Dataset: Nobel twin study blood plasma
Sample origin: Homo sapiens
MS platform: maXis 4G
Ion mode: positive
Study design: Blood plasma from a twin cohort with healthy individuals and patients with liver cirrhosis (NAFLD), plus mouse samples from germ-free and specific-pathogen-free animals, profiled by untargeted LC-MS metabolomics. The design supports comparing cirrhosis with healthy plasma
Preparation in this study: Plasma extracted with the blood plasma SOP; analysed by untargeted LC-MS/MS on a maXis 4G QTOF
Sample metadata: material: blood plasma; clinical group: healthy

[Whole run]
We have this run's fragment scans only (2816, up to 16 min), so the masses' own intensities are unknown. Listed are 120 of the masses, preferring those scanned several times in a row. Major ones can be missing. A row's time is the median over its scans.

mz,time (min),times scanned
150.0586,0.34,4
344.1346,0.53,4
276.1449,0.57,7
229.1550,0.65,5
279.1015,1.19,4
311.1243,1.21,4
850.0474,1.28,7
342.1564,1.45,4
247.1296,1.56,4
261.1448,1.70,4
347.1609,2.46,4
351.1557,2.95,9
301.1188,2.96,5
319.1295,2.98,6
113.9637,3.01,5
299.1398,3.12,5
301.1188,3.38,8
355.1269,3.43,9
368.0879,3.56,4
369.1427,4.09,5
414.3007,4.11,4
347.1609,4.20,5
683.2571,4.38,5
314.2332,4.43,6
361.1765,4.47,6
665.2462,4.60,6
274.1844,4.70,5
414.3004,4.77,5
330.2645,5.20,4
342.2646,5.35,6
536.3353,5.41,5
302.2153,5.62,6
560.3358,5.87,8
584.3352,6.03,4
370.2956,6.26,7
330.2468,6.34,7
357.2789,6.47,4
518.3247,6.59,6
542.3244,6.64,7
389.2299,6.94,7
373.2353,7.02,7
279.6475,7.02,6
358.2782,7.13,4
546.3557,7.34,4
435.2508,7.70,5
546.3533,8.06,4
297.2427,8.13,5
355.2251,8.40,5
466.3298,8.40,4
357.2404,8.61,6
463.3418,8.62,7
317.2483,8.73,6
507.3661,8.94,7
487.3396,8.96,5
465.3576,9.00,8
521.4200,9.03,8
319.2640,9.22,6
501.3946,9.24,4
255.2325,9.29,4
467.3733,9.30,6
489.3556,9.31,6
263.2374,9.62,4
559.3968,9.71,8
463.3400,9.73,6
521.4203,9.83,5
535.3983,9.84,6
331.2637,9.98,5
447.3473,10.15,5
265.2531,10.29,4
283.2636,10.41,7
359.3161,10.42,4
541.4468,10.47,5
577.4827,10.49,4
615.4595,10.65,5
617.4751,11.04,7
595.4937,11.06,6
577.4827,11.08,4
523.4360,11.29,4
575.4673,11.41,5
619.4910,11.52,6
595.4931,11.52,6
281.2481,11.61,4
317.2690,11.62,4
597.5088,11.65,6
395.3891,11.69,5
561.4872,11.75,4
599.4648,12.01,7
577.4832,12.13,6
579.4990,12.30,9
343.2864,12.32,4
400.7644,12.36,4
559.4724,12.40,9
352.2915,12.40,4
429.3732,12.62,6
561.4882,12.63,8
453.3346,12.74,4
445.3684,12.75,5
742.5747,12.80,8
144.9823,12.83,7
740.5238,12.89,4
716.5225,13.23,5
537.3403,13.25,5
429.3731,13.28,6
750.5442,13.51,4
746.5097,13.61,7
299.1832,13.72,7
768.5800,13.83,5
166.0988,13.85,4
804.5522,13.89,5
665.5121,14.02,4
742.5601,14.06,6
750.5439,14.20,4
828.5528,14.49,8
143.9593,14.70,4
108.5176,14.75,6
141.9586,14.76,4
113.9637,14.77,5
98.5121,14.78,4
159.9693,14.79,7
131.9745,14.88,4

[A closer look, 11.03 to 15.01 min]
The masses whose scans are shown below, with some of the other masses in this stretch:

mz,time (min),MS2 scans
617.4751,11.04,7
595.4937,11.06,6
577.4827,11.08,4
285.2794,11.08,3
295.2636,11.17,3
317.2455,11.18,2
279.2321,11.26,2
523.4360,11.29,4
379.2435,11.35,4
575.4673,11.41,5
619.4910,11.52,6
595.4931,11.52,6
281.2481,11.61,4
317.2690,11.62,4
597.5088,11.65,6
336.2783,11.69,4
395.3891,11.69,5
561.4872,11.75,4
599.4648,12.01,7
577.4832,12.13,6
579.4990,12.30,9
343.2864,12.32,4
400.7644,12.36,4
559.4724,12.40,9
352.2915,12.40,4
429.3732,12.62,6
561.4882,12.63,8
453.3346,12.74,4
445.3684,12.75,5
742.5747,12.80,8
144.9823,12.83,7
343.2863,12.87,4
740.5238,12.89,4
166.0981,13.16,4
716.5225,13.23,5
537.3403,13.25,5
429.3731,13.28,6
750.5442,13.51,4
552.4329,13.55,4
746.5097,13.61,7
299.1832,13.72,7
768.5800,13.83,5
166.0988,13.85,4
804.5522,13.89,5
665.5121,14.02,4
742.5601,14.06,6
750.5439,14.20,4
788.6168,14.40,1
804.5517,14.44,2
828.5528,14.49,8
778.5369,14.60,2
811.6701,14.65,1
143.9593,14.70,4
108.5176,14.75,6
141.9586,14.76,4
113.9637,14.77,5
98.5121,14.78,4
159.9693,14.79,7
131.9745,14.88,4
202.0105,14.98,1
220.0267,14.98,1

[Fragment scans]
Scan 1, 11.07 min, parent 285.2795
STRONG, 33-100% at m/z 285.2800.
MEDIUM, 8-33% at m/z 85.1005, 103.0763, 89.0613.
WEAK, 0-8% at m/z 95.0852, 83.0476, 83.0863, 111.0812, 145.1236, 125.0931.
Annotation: Composition C18H37O2+; not identified further.

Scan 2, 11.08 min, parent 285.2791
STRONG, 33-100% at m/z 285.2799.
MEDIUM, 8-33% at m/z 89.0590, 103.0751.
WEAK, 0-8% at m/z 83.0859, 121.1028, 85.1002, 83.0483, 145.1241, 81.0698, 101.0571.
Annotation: Composition C18H37O2+; not identified further. (p = 1.00). Class: Fatty Acyls.
Peaks: 81.0698 C6H9+ | 83.0483 C5H7O+ | 83.0859 C6H11+ | 85.1002 C6H13+ | 103.0751 C5H11O2+ | 285.2799 C18H37O2+ precursor

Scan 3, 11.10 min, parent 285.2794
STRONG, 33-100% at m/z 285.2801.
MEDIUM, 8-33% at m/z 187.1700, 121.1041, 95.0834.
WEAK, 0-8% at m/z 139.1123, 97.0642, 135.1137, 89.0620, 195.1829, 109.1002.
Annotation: Tentative composition C18H37O2+.

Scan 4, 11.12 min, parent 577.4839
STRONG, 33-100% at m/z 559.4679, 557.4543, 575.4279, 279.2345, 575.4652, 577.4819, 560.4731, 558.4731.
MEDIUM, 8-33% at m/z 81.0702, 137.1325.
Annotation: Tentative composition C36H65O5+.

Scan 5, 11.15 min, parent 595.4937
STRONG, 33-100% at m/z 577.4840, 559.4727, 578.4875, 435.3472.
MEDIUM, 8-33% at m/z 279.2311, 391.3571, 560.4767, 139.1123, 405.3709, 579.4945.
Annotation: Tentative composition C36H67O6+.
Peaks: 139.1123 C9H15O+ | 279.2311 C18H31O2+ | 391.3571 C26H47O2+ | 435.3472 C27H47O4+ | 559.4727 C36H63O4+ loss of 2 H2O | 577.4840 C36H65O5+ loss of H2O

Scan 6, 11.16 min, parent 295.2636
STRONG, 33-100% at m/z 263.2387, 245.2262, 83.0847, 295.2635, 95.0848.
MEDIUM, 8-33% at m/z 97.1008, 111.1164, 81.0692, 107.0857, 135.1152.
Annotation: Composition C19H35O2+; not identified further. (p = 1.00). Class: Fatty Acyls.
Peaks: 81.0692 C6H9+ | 83.0847 C6H11+ | 95.0848 C7H11+ | 97.1008 C7H13+ | 107.0857 C8H11+ | 111.1164 C8H15+ | 245.2262 C18H29+ | 295.2635 C19H35O2+ precursor

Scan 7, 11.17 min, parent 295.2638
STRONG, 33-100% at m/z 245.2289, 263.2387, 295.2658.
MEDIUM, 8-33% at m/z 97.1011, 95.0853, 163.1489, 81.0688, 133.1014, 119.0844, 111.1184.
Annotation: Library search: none. Formula: undetermined. Low-mass fragments fit 97.1011 C7H13+, 95.0853 C7H11+.

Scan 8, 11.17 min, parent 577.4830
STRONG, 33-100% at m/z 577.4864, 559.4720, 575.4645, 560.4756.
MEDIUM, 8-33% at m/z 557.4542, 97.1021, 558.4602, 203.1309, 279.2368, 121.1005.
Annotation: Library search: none. Formula: undetermined. Mass differences fit H2O to 559.4720. Low-mass fragments fit 121.1005 C9H13+.

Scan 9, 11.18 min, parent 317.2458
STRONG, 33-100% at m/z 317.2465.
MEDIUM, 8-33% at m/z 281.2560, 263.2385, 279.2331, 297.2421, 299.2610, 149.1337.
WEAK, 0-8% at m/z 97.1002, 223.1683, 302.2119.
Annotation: Tentative composition C19H34NaO2+. A better scan would help confirm this.

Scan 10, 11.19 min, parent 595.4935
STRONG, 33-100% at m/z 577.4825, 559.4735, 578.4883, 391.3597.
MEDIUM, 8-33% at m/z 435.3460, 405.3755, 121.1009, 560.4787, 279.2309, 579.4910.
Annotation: Tentative composition C36H67O6+.
Peaks: 121.1009 C9H13+ | 279.2309 C18H31O2+ | 435.3460 C27H47O4+ | 559.4735 C36H63O4+ loss of 2 H2O | 577.4825 C36H65O5+ loss of H2O

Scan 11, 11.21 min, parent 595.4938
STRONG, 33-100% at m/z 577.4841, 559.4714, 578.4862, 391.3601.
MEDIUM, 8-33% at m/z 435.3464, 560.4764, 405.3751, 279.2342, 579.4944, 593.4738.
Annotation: Composition C36H67O6+; not identified further. A better scan would help confirm this.

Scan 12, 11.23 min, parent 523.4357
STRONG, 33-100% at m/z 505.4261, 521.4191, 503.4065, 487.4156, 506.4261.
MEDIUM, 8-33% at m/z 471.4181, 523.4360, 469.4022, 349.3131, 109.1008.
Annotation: Tentative composition C32H59O5+.

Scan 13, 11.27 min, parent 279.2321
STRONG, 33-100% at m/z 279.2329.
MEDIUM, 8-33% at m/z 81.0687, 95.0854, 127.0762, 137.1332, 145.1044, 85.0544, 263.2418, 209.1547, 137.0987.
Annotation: Composition C18H31O2+; not identified further.

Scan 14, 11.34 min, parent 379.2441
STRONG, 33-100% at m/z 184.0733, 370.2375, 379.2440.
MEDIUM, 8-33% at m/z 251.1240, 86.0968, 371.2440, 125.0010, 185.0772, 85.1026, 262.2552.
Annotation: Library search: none. Formula: undetermined. Low-mass fragments fit 86.0968 C5H12N+.

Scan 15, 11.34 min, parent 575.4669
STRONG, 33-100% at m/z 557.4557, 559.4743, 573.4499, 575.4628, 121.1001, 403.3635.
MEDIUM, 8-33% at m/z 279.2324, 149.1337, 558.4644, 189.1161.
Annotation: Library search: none. Formula: undetermined. Mass differences fit H2O to 557.4557.

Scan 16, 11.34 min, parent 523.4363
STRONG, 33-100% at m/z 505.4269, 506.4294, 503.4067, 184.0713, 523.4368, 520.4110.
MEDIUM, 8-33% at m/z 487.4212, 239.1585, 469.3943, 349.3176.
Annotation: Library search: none. Formula: undetermined.

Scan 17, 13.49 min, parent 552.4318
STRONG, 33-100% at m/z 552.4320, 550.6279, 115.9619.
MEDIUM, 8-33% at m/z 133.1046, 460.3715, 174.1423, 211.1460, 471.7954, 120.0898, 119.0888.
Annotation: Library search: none. Formula: undetermined.

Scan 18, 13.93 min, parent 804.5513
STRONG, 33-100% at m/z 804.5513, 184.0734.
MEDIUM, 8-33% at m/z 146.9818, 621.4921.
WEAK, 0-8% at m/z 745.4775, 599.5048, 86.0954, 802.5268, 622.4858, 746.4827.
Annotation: Composition C44H80NNaO8P+; not identified further. (p = 0.98). Class: Glycerophospholipids.
Peaks: 86.0954 C5H12N+ | 146.9818 C2H5NaO4P+ | 599.5048 C39H67O4+ | 745.4775 C41H71NaO8P+ loss of C3H9N | 804.5513 C44H80NNaO8P+ precursor

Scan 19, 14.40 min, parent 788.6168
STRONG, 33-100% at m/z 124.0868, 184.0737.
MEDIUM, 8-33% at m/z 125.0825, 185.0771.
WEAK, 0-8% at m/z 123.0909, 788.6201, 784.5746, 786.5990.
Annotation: [M+H]+ of PC 36:1, C44H86NO8P (rule-based lipid annotation).
Peaks: 184.0737 C5H15NO4P+ | 788.6201 C44H87NO8P+ precursor

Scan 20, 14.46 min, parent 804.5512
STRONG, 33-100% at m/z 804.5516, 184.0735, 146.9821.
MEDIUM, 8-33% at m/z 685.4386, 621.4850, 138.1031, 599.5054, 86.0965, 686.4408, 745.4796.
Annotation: Composition C44H80NNaO8P+; not identified further. (p = 0.95).
Peaks: 86.0965 C5H12N+ | 146.9821 C2H5NaO4P+ | 599.5054 C39H67O4+ | 745.4796 C41H71NaO8P+ loss of C3H9N | 804.5516 C44H80NNaO8P+ precursor

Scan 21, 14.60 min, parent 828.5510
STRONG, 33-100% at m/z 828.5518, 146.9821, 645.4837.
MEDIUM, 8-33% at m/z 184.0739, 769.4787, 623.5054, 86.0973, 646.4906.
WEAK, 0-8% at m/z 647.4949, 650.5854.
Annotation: Composition C46H80NNaO8P+; not identified further. (p = 0.98).
Peaks: 86.0973 C5H12N+ | 146.9821 C2H5NaO4P+ | 623.5054 C41H67O4+ | 769.4787 C43H71NaO8P+ loss of C3H9N | 828.5518 C46H80NNaO8P+ precursor

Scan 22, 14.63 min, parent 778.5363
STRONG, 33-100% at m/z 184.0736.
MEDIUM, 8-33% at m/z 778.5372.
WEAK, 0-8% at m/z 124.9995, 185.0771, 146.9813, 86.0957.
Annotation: Ion C44H77NO8P+, likely [M+H]+ of C44H76NO8P; structure open. (p = 0.97). Class: Glycerophospholipids.
Peaks: 124.9995 C2H6O4P+ | 184.0736 C5H15NO4P+ | 778.5372 C44H77NO8P+ precursor

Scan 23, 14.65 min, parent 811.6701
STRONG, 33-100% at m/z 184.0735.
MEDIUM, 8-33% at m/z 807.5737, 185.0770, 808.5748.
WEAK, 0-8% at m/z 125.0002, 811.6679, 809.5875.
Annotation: Fragments are those of a sphingomyelin. Mass fits SM 42:3;O2, C47H91N2O6P, as [M+H]+.
Peaks: 125.0002 C2H6O4P+ | 184.0735 C5H15NO4P+ | 811.6679 C47H92N2O6P+ precursor

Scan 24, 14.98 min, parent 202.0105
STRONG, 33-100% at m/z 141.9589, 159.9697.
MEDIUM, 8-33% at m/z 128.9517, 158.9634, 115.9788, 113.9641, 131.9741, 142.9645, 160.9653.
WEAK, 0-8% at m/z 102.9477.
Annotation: Likely inorganic or metal-containing ion. (p = 0.80)

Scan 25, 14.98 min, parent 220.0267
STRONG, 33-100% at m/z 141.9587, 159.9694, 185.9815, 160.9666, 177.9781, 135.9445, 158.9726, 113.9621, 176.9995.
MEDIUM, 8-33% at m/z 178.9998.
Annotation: Likely inorganic or metal-containing ion. (p = 0.65)

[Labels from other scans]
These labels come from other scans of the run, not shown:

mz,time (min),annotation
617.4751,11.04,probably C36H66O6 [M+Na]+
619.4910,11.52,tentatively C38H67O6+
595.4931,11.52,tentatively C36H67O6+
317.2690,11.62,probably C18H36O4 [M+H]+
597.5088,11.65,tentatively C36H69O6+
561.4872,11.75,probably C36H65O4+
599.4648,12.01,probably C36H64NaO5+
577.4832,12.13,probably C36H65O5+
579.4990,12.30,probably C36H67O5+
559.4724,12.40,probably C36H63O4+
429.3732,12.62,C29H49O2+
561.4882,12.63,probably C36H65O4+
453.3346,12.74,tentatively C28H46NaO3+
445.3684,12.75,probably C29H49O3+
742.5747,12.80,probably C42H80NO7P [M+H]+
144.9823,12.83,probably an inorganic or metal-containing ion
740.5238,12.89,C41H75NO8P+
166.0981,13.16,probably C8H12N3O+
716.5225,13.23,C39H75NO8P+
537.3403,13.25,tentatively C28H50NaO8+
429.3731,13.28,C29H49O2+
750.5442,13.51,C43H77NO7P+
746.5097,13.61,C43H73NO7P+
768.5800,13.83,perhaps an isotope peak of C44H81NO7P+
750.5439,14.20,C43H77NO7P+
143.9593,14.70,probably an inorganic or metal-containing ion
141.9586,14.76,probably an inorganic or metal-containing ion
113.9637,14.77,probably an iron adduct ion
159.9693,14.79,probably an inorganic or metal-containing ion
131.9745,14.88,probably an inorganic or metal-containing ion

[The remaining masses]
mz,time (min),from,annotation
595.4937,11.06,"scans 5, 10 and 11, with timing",probably [M+H]+ of the molecule that gives 617.4751 (C36H66O6)
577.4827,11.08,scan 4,tentatively C36H65O5+
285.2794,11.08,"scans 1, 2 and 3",probably C18H37O2+
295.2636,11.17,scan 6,C19H35O2+
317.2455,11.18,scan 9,tentatively C19H34NaO2+
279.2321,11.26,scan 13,probably C18H31O2+
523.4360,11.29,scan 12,tentatively C32H59O5+
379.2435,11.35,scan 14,unlabelled
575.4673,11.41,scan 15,unlabelled
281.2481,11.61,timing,probably [M+H-2H2O]+ of the molecule that gives 317.2690 (C18H36O4)
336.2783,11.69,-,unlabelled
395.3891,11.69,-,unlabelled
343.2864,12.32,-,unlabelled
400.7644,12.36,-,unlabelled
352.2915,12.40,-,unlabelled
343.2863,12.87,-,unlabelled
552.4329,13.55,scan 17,unlabelled
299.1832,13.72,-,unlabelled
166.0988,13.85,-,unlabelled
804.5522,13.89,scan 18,C44H80NNaO8P+
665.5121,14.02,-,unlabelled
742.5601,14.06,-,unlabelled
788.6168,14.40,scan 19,"PC 36:1, C44H86NO8P [M+H]+"
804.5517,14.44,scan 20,C44H80NNaO8P+
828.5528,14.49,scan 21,C46H80NNaO8P+
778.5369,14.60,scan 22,probably C44H76NO8P [M+H]+
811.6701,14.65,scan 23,"SM 42:3;O2, C47H91N2O6P [M+H]+"
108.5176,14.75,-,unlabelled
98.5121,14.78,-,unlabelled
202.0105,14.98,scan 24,probably an inorganic or metal-containing ion
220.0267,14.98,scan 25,probably an inorganic or metal-containing ion

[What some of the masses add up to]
- At 11.04 min, 2 masses probably come from one molecule, C36H66O6: 617.4751 [M+Na]+ and 595.4937 [M+H]+.
- At 11.62 min, 2 masses probably come from one molecule, C18H36O4: 317.2690 [M+H]+ and 281.2481 [M+H-2H2O]+.